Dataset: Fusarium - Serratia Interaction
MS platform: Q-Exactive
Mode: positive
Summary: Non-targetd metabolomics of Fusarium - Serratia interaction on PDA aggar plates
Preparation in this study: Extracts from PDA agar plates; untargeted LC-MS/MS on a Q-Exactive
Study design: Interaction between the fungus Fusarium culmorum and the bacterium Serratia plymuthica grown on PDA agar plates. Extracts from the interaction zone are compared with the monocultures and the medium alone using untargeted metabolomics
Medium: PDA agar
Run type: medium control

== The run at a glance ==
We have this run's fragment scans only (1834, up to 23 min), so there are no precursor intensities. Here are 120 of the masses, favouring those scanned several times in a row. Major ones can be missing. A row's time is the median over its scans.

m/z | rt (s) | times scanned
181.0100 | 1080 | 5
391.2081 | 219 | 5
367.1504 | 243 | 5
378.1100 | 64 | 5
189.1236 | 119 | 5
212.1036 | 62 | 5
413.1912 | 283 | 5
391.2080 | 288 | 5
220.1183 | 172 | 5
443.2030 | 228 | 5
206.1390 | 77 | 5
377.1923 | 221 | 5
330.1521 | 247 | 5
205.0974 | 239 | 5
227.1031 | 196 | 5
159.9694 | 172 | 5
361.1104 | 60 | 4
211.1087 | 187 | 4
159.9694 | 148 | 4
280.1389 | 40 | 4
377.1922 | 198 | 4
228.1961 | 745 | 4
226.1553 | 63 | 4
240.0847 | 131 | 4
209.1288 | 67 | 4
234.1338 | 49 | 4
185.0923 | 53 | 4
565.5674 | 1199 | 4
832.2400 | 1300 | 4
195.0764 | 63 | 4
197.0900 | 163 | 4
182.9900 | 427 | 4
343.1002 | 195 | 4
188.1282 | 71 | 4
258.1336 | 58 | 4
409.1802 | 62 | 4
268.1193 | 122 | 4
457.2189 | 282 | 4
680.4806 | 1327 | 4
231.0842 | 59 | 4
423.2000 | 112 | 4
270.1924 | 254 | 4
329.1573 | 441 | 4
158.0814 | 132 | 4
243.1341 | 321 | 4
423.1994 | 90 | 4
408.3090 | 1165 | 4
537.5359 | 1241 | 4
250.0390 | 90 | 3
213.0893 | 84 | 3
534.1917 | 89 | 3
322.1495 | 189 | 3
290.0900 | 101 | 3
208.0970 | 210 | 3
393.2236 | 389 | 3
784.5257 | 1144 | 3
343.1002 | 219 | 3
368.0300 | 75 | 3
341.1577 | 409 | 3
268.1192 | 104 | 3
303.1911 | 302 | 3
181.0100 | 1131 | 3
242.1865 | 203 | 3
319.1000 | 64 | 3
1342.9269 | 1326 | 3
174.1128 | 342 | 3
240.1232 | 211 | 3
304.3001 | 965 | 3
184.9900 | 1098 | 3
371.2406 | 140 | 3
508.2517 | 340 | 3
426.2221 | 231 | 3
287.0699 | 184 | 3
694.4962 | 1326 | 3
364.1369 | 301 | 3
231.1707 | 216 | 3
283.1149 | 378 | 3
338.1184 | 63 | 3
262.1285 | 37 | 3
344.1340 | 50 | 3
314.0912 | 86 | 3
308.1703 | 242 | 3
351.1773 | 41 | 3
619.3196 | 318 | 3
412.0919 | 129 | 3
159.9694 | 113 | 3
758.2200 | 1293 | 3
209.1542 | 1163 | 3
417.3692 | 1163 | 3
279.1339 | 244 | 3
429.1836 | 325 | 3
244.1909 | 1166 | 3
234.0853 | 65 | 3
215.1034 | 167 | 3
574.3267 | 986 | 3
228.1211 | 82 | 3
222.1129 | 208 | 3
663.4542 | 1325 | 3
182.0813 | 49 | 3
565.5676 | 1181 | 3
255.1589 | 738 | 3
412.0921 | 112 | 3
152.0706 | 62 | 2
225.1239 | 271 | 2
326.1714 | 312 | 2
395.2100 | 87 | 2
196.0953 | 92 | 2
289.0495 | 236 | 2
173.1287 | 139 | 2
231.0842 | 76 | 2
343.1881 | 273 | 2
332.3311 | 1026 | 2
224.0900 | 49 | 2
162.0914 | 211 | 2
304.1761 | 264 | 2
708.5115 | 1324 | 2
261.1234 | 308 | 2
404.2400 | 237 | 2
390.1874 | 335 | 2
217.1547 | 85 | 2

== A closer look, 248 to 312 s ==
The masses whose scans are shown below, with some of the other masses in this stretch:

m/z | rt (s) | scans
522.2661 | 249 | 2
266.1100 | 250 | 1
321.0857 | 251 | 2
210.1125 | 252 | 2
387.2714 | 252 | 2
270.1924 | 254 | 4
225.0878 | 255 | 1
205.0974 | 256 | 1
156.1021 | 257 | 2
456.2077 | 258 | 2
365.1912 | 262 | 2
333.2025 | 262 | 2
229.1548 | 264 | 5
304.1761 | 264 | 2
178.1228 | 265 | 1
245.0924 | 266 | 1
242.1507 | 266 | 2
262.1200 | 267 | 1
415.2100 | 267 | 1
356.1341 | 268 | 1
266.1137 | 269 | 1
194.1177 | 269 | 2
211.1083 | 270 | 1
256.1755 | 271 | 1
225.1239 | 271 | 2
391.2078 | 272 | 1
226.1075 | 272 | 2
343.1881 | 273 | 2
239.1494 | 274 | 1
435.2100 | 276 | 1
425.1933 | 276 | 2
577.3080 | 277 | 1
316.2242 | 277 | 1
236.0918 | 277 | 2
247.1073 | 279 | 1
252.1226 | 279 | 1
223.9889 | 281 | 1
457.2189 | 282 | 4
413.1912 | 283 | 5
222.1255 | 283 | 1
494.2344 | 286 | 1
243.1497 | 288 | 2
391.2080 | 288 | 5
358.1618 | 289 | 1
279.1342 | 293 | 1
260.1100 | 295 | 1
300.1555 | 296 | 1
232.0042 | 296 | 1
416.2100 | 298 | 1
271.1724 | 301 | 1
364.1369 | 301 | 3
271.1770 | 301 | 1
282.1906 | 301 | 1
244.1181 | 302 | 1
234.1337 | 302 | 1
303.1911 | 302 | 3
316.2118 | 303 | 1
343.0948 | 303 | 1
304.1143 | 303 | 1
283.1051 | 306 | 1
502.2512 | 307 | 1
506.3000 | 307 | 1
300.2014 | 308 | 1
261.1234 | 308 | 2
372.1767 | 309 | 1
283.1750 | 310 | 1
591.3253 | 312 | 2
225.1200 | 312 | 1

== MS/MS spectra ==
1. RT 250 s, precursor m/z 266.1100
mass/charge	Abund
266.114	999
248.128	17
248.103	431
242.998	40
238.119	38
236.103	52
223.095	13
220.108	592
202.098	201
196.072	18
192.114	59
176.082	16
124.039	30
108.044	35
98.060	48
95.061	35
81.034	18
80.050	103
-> By mass alone: 124.039 C6H6NO2+, 108.044 C6H6NO+, 98.060 C5H8NO+, 95.061 C5H7N2+, 80.050 C5H6N+.

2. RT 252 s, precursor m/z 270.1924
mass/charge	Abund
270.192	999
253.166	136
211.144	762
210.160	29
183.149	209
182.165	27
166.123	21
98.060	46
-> Composition C12H24N5O2+; not identified further. Estimated probability 1.00.
Peaks:
  270.192 = precursor
  253.166 = C12H21N4O2+ (loss of NH3)
  211.144 = C11H19N2O2+ (loss of CH5N3)
  183.149 = C10H19N2O+ (loss of C2H5N3O)
  98.060 = C5H8NO+

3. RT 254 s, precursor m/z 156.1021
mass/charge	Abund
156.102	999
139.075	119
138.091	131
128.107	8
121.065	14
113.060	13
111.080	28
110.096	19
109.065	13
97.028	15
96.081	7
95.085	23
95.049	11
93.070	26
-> Ion C8H14NO2+, likely [M+H]+ of C8H13NO2; structure open. Estimated probability 0.96.
Peaks:
  156.102 = precursor
  139.075 = C8H11O2+ (loss of NH3)
  138.091 = C8H12NO+ (loss of H2O)
  128.107 = C7H14NO+ (loss of CO)
  121.065 = C8H9O+ (loss of H2O + NH3)
  113.060 = C6H9O2+ (loss of C2H5N)
  111.080 = C7H11O+ (loss of CH3NO)
  110.096 = C7H12N+ (loss of CH2O2)
  109.065 = C7H9O+ (loss of CH5NO)
  97.028 = C5H5O2+ (loss of C3H9N)
  96.081 = C6H10N+ (loss of C2H4O2)
  95.085 = C7H11+ (loss of CH3NO2)
  95.049 = C6H7O+ (loss of C2H7NO)
  93.070 = C7H9+ (loss of CH5NO2)

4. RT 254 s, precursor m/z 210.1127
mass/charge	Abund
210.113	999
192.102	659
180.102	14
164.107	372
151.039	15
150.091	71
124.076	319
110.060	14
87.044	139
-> Composition C11H16NO3+; not identified further. Estimated probability 1.00.
Peaks:
  210.113 = precursor
  192.102 = C11H14NO2+ (loss of H2O)
  164.107 = C10H14NO+ (loss of CH2O2)
  150.091 = C9H12NO+ (loss of C2H4O2)
  124.076 = C7H10NO+ (loss of C4H6O2)
  87.044 = C4H7O2+

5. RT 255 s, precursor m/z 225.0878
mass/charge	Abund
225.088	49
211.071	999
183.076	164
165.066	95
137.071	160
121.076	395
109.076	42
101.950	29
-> Ion C10H13N2O4+, likely [M+H]+ of C10H12N2O4; structure open. Estimated probability 0.78.
Peaks:
  225.088 = precursor
  211.071 = C9H11N2O4+ (loss of CH2)
  183.076 = C8H11N2O3+ (loss of C2H2O)
  165.066 = C8H9N2O2+ (loss of C2H4O2)
  137.071 = C7H9N2O+ (loss of C3H4O3)
  121.076 = C7H9N2+
  109.076 = C6H9N2+

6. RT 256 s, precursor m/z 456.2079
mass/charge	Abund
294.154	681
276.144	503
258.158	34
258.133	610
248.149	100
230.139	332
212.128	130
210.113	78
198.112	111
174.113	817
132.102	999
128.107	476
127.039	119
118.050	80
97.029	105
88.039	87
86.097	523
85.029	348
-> Composition C18H34NO12+; not identified further. Estimated probability 1.00.
Peaks:
  294.154 = C12H24NO7+
  276.144 = C12H22NO6+
  258.133 = C12H20NO5+
  248.149 = C11H22NO5+
  230.139 = C11H20NO4+
  212.128 = C11H18NO3+
  210.113 = C11H16NO3+
  198.112 = C10H16NO3+
  174.113 = C8H16NO3+
  132.102 = C6H14NO2+
  128.107 = C7H14NO+
  127.039 = C6H7O3+
  118.050 = C4H8NO3+
  97.029 = C5H5O2+
  88.039 = C3H6NO2+
  86.097 = C5H12N+
  85.029 = C4H5O2+

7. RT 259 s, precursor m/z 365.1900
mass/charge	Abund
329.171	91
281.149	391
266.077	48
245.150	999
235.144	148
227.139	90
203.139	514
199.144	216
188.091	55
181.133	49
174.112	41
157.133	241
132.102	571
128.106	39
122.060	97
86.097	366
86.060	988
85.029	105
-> Ion C15H29N2O8+, likely [M+H]+ of C15H28N2O8; structure open. Estimated probability 0.94.
Peaks:
  329.171 = C15H25N2O6+ (loss of 2 H2O)
  281.149 = C14H21N2O4+
  245.150 = C11H21N2O4+
  235.144 = C13H19N2O2+
  227.139 = C11H19N2O3+
  203.139 = C9H19N2O3+
  199.144 = C10H19N2O2+
  188.091 = C8H14NO4+
  181.133 = C10H17N2O+
  174.112 = C8H16NO3+
  157.133 = C8H17N2O+
  132.102 = C6H14NO2+
  122.060 = C7H8NO+
  86.097 = C5H12N+
  86.060 = C4H8NO+
  85.029 = C4H5O2+

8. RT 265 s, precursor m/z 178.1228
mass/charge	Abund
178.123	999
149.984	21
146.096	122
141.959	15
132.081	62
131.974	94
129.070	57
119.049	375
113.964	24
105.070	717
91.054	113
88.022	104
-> Ion C11H16NO+, likely [M+H]+ of C11H15NO; structure open. Estimated probability 0.96.
Peaks:
  178.123 = precursor
  146.096 = C10H12N+ (loss of CH4O)
  132.081 = C9H10N+ (loss of C2H6O)
  129.070 = C10H9+
  119.049 = C8H7O+ (loss of C3H9N)
  105.070 = C8H9+ (loss of C3H7NO)
  91.054 = C7H7+ (loss of C4H9NO)

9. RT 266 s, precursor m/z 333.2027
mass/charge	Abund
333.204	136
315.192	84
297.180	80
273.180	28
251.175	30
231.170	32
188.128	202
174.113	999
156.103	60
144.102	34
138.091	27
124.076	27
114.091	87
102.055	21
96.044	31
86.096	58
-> Ion C15H29N2O6+, likely [M+H]+ of C15H28N2O6; structure open. Estimated probability 0.99.
Peaks:
  333.204 = precursor
  315.192 = C15H27N2O5+ (loss of H2O)
  297.180 = C15H25N2O4+ (loss of 2 H2O)
  188.128 = C9H18NO3+
  174.113 = C8H16NO3+
  156.103 = C8H14NO2+
  114.091 = C6H12NO+
  86.096 = C5H12N+

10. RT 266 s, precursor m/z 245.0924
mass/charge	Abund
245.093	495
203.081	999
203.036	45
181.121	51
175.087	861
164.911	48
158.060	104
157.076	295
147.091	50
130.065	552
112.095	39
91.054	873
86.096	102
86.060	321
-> Composition C13H13N2O3+; not identified further. Estimated probability 0.99.
Peaks:
  245.093 = precursor
  203.081 = C11H11N2O2+ (loss of C2H2O)
  175.087 = C10H11N2O+ (loss of C3H2O2)
  158.060 = C10H8NO+ (loss of C3H5NO2)
  157.076 = C10H9N2+ (loss of C3H4O3)
  147.091 = C9H11N2+ (loss of C4H2O3)
  130.065 = C9H8N+
  91.054 = C7H7+
  86.060 = C4H8NO+

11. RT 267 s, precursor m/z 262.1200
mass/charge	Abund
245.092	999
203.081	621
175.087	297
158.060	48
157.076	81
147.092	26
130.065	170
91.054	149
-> Composition C13H16N3O3+; not identified further. Estimated probability 1.00.
Peaks:
  245.092 = C13H13N2O3+ (loss of NH3)
  203.081 = C11H11N2O2+ (loss of C2H5NO)
  175.087 = C10H11N2O+ (loss of C3H5NO2)
  158.060 = C10H8NO+
  157.076 = C10H9N2+
  130.065 = C9H8N+
  91.054 = C7H7+

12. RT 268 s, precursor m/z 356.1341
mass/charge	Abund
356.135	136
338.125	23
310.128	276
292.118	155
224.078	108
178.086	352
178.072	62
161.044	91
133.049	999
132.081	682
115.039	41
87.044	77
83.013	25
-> Ion C16H22NO8+, likely [M+H]+ of C16H21NO8; structure open. Estimated probability 0.84.
Ranked candidates for C16H21NO8 [M+H]+:
  O=C(OCC(O)C(O)C(O)C(O)C(=O)O)C1Cc2ccccc2CN1 (in silico), p=0.09
  O=C(O)C1Cc2ccccc2CN1C(=O)C(O)C(O)C(O)C(O)CO (in silico), p=0.09
  other, p=0.82
Peaks:
  356.135 = precursor
  310.128 = C15H20NO6+ (loss of CH2O2)
  292.118 = C15H18NO5+ (loss of CH2O2 + H2O)
  178.086 = C10H12NO2+
  178.072 = C6H12NO5+
  161.044 = C6H9O5+
  133.049 = C5H9O4+
  132.081 = C9H10N+
  115.039 = C5H7O3+
  87.044 = C4H7O2+

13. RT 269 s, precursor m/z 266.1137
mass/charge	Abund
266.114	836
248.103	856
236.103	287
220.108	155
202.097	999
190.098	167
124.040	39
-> Ion C12H16N3O4+, likely [M+H]+ of C12H15N3O4; structure open. Estimated probability 0.79.
Peaks:
  266.114 = precursor
  248.103 = C12H14N3O3+ (loss of H2O)
  236.103 = C11H14N3O3+ (loss of CH2O)
  220.108 = C11H14N3O2+ (loss of CH2O2)
  202.097 = C11H12N3O+ (loss of CH2O2 + H2O)
  190.098 = C10H12N3O+ (loss of C2H4O3)

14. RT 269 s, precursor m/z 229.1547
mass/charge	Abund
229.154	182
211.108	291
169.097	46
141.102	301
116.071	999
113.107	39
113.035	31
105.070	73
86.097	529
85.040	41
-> Ion C11H21N2O3+, likely [M+H]+ of C11H20N2O3; structure open. Estimated probability 0.97. Class: Carboxylic acids and derivatives.
Peaks:
  229.154 = precursor
  169.097 = C8H13N2O2+ (loss of C3H8O)
  141.102 = C7H13N2O+ (loss of C4H8O2)
  116.071 = C5H10NO2+
  105.070 = C8H9+
  86.097 = C5H12N+
  85.040 = C3H5N2O+

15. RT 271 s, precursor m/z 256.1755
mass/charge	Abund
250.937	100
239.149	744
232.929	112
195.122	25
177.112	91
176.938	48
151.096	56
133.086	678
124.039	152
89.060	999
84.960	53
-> [M+NH4]+ of C10H22O6, probably pentaethylene glycol, OCCOCCOCCOCCOCCO. Estimated probability 0.90.
Ranked candidates for C10H22O6 [M+NH4]+:
  pentaethylene glycol, OCCOCCOCCOCCOCCO, p=0.90
  other, p=0.10
Peaks:
  239.149 = C10H23O6+ (loss of NH3)
  177.112 = C8H17O4+
  151.096 = C6H15O4+
  133.086 = C6H13O3+
  89.060 = C4H9O2+

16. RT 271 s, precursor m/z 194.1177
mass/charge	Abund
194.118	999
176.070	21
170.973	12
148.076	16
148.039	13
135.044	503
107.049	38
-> Composition C11H16NO2+; not identified further. Estimated probability 0.99.
Peaks:
  194.118 = precursor
  135.044 = C8H7O2+ (loss of C3H9N)
  107.049 = C7H7O+ (loss of C4H9NO)

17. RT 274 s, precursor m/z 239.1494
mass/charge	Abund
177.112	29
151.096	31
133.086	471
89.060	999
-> Comes out with scan 15, and the two masses fit one molecule, C10H22O6, as [M+NH4]+ there and [M+H]+ here. That would make the ion C10H23O6+.
Peaks:
  133.086 = C6H13O3+
  89.060 = C4H9O2+

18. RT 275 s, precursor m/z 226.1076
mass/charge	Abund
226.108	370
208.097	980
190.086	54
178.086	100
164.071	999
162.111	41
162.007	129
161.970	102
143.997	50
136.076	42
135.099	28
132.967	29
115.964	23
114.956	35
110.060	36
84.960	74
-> Ion C11H16NO4+, likely [M+H]+ of C11H15NO4; structure open. Estimated probability 0.97.
Peaks:
  226.108 = precursor
  208.097 = C11H14NO3+ (loss of H2O)
  190.086 = C11H12NO2+ (loss of 2 H2O)
  178.086 = C10H12NO2+ (loss of CH4O2)
  164.071 = C9H10NO2+ (loss of C2H6O2)
  136.076 = C8H10NO+ (loss of C3H6O3)

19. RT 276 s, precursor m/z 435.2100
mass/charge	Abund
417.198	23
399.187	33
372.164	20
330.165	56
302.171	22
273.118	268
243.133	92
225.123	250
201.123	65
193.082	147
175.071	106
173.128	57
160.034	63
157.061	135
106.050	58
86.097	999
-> By mass alone: 173.128 C8H17N2O2+, 157.061 C6H9N2O3+, 106.050 C3H8NO3+, 86.097 C5H12N+. Ranked ion formulas (unconfirmed): C17H31N4O9+ 0.13.

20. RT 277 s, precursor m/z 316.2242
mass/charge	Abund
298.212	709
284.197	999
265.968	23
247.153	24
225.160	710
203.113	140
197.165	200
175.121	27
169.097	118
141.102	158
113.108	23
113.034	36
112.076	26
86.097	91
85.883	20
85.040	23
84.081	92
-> Ion formula probably C15H30N3O4+. Estimated probability 0.51.
Peaks:
  298.212 = C15H28N3O3+ (loss of H2O)
  284.197 = C14H26N3O3+ (loss of CH4O)
  225.160 = C12H21N2O2+ (loss of C3H9NO2)
  197.165 = C11H21N2O+
  169.097 = C8H13N2O2+
  141.102 = C7H13N2O+
  86.097 = C5H12N+
  84.081 = C5H10N+

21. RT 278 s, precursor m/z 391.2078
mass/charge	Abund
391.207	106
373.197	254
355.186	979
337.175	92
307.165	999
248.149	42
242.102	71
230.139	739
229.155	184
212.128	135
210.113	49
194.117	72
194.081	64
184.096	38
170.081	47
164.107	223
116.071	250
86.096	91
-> Ion C17H31N2O8+, likely [M+H]+ of C17H30N2O8; structure open. Estimated probability 0.99.
Ranked candidates for C17H30N2O8 [M+H]+:
  CC(C)CC(NCC(=O)C(O)C(O)C(O)CO)C(=O)N1CCCC1C(=O)O (in silico), p=0.15
  other, p=0.85
Peaks:
  391.207 = precursor
  373.197 = C17H29N2O7+ (loss of H2O)
  355.186 = C17H27N2O6+ (loss of 2 H2O)
  337.175 = C17H25N2O5+ (loss of 3 H2O)
  307.165 = C16H23N2O4+
  248.149 = C11H22NO5+
  242.102 = C11H16NO5+
  230.139 = C11H20NO4+
  229.155 = C11H21N2O3+
  212.128 = C11H18NO3+
  210.113 = C11H16NO3+
  194.117 = C11H16NO2+
  194.081 = C10H12NO3+
  170.081 = C8H12NO3+
  164.107 = C10H14NO+
  116.071 = C5H10NO2+
  86.096 = C5H12N+

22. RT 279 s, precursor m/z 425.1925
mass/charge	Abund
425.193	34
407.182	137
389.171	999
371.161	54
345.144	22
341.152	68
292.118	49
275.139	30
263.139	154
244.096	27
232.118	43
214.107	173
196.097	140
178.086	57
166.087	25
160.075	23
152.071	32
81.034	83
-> Ion C20H29N2O8+, likely [M+H]+ of C20H28N2O8; structure open. Estimated probability 0.98.
Ranked candidates for C20H28N2O8 [M+H]+:
  O=C(O)C(Cc1ccccc1)NC(=O)C1CCCN1CC(=O)C(O)C(O)C(O)CO (in silico), p=0.10
  O=C(O)C(Cc1ccccc1)NC(=O)C1CCCN1CC1(O)OC(CO)C(O)C1O (in silico), p=0.09
  other, p=0.81
Peaks:
  425.193 = precursor
  407.182 = C20H27N2O7+ (loss of H2O)
  389.171 = C20H25N2O6+ (loss of 2 H2O)
  371.161 = C20H23N2O5+ (loss of 3 H2O)
  292.118 = C15H18NO5+
  263.139 = C14H19N2O3+
  232.118 = C10H18NO5+
  214.107 = C10H16NO4+
  196.097 = C10H14NO3+
  178.086 = C10H12NO2+
  81.034 = C5H5O+

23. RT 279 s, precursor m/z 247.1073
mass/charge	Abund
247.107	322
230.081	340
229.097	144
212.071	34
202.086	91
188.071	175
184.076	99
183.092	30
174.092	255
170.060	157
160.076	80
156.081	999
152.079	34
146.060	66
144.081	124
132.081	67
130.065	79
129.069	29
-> Composition C13H15N2O3+; not identified further. Estimated probability 1.00.
Peaks:
  247.107 = precursor
  230.081 = C13H12NO3+ (loss of NH3)
  229.097 = C13H13N2O2+ (loss of H2O)
  202.086 = C12H12NO2+ (loss of CH3NO)
  188.071 = C11H10NO2+ (loss of C2H5NO)
  184.076 = C12H10NO+ (loss of CH5NO2)
  174.092 = C11H12NO+ (loss of C2H3NO2)
  170.060 = C11H8NO+ (loss of C2H7NO2)
  160.076 = C10H10NO+ (loss of C3H5NO2)
  156.081 = C11H10N+ (loss of C2H5NO3)
  146.060 = C9H8NO+
  144.081 = C10H10N+
  132.081 = C9H10N+
  130.065 = C9H8N+

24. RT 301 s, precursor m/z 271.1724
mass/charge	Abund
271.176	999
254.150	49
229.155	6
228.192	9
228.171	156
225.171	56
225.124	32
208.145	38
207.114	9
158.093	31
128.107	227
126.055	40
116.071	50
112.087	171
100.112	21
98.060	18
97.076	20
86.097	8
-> By mass alone: 128.107 C7H14NO+, 116.071 C5H10NO2+, 100.112 C6H14N+.

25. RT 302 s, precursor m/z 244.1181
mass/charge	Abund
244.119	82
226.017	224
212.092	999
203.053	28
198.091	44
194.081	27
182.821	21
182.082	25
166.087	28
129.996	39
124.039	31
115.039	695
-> Composition C11H18NO5+; not identified further. This scan alone may not settle the call. Estimated probability 0.95.
Ranked candidates for C11H19NO6 [M+H-H2O]+:
  O=C1CCCCN1CC1(O)OC(CO)C(O)C1O (in silico), p=0.07
  O=C1CCCCN1CC1(O)OCC(O)C(O)C1O (in silico), p=0.03
  other, p=0.90
Peaks:
  244.119 = precursor
  212.092 = C10H14NO4+ (loss of CH4O)
  115.039 = C5H7O3+

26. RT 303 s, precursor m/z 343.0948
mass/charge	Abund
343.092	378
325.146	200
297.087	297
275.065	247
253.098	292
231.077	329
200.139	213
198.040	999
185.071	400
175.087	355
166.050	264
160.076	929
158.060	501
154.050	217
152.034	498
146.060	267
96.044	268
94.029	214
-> Ion C17H15N2O6+, likely [M+H]+ of C17H14N2O6; structure open. Estimated probability 0.81.
Peaks:
  343.092 = precursor
  297.087 = C16H13N2O4+ (loss of CH2O2)
  275.065 = C13H11N2O5+ (loss of C4H4O)
  253.098 = C15H13N2O2+ (loss of C2H2O4)
  231.077 = C12H11N2O3+
  198.040 = C8H8NO5+
  185.071 = C11H9N2O+
  175.087 = C10H11N2O+
  166.050 = C8H8NO3+
  160.076 = C10H10NO+
  158.060 = C10H8NO+
  154.050 = C7H8NO3+
  152.034 = C7H6NO3+
  146.060 = C9H8NO+
  96.044 = C5H6NO+
  94.029 = C5H4NO+

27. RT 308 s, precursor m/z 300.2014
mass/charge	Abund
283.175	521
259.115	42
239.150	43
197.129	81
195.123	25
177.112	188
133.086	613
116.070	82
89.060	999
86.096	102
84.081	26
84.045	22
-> Best structure, with high confidence: Hexaethylene glycol, OCCOCCOCCOCCOCCOCCO (C12H26O7, [M+NH4]+). Estimated probability 0.93. Class: Organooxygen compounds.
Ranked candidates for C12H26O7 [M+NH4]+:
  Hexaethylene glycol, OCCOCCOCCOCCOCCOCCO, p=0.93
  other, p=0.07
Peaks:
  283.175 = C12H27O7+ (loss of NH3)
  133.086 = C6H13O3+
  89.060 = C4H9O2+

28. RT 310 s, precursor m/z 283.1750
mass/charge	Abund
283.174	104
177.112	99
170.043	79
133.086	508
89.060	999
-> Appears at about the same time as scan 27, and together they fit one molecule, C12H26O7, as [M+NH4]+ there and [M+H]+ here. [M+H]+ of C12H26O7, probably Hexaethylene glycol, OCCOCCOCCOCCOCCOCCO. Estimated probability 0.83. Class: Organooxygen compounds.
Ranked candidates for C12H26O7 [M+H]+:
  Hexaethylene glycol, OCCOCCOCCOCCOCCOCCO, p=0.83
  other, p=0.17
Peaks:
  283.174 = precursor
  177.112 = C8H17O4+
  133.086 = C6H13O3+
  89.060 = C4H9O2+

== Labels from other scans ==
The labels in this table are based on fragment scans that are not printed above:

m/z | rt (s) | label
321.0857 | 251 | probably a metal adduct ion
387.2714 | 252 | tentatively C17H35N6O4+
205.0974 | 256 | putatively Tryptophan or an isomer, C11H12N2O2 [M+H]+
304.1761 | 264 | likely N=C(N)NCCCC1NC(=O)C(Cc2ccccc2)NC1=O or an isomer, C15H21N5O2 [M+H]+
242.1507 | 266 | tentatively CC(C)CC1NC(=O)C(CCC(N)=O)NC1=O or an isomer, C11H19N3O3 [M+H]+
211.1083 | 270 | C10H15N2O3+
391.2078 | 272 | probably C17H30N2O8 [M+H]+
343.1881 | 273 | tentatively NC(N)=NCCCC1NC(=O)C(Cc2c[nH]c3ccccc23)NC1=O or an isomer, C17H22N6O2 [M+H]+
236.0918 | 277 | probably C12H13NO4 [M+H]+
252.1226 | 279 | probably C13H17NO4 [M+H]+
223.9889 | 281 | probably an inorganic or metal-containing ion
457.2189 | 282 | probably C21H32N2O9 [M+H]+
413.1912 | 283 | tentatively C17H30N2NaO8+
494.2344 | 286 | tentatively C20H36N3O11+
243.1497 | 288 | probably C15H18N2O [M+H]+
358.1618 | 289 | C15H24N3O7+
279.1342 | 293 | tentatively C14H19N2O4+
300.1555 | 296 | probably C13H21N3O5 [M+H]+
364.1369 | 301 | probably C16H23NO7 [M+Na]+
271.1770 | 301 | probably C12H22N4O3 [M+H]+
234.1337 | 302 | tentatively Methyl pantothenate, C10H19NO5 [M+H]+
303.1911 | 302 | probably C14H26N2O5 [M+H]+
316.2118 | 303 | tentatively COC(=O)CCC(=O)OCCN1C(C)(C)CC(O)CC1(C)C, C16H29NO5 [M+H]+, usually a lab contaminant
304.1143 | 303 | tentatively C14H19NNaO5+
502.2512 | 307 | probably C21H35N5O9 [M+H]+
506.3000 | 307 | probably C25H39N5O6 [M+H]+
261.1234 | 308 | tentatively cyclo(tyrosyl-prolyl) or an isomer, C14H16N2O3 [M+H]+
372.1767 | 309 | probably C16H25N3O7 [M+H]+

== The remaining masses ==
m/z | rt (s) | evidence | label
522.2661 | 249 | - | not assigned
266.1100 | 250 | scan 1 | not assigned
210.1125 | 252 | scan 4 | C11H16NO3+
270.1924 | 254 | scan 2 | C12H24N5O2+
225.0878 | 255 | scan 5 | probably C10H12N2O4 [M+H]+
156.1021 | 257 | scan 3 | probably C8H13NO2 [M+H]+
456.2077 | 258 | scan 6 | C18H34NO12+
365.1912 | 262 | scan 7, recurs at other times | probably C15H28N2O8 [M+H]+ (perhaps background, or a peak's tail)
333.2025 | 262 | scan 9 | probably C15H28N2O6 [M+H]+
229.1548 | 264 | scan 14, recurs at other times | probably C11H20N2O3 [M+H]+ (perhaps background, or a peak's tail)
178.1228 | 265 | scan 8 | probably C11H15NO [M+H]+
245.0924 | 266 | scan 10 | C13H13N2O3+
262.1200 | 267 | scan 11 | C13H16N3O3+
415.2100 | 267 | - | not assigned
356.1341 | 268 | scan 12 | probably C16H21NO8 [M+H]+
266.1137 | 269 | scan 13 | probably C12H15N3O4 [M+H]+
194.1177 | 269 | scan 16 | C11H16NO2+
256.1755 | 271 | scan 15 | likely pentaethylene glycol, C10H22O6 [M+NH4]+, usually a lab contaminant
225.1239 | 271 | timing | probably [M+H-NH3]+ of the molecule that gives 242.1507 (tentatively CC(C)CC1NC(=O)C(CCC(N)=O)NC1=O or an isomer)
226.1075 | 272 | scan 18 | probably C11H15NO4 [M+H]+
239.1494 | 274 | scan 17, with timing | probably [M+H]+ of the molecule that gives 256.1755 (likely pentaethylene glycol), usually a lab contaminant
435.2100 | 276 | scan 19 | not assigned
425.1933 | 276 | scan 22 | probably C20H28N2O8 [M+H]+
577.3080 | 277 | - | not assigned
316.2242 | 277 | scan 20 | tentatively C15H30N3O4+
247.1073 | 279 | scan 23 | C13H15N2O3+
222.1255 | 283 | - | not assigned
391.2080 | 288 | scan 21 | probably C17H30N2O8 [M+H]+
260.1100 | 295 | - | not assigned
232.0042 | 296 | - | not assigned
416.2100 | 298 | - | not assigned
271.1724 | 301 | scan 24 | not assigned
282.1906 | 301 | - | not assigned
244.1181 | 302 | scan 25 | probably C11H18NO5+
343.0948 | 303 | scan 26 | probably C17H14N2O6 [M+H]+
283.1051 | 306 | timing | probably [M+Na]+ of the molecule that gives 261.1234 (tentatively cyclo(tyrosyl-prolyl) or an isomer)
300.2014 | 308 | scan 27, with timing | probably [M+NH4]+ of the molecule that gives 283.1750 (likely Hexaethylene glycol), usually a lab contaminant
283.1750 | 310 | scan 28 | likely Hexaethylene glycol, C12H26O7 [M+H]+, usually a lab contaminant
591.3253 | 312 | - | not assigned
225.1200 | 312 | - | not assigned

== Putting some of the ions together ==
- At 266 s, 2 masses probably come from one molecule, tentatively CC(C)CC1NC(=O)C(CCC(N)=O)NC1=O or an isomer (C11H19N3O3): 242.1507 [M+H]+ and 225.1239 [M+H-NH3]+.
- At 271 s, 2 masses probably come from one molecule, likely pentaethylene glycol (C10H22O6), usually a lab contaminant: 256.1755 [M+NH4]+ and 239.1494 [M+H]+.
- At 308 s, 2 masses probably come from one molecule, tentatively cyclo(tyrosyl-prolyl) or an isomer (C14H16N2O3): 261.1234 [M+H]+ and 283.1051 [M+Na]+.
- At 310 s, 2 masses probably come from one molecule, likely Hexaethylene glycol (C12H26O7), usually a lab contaminant: 283.1750 [M+H]+ and 300.2014 [M+NH4]+.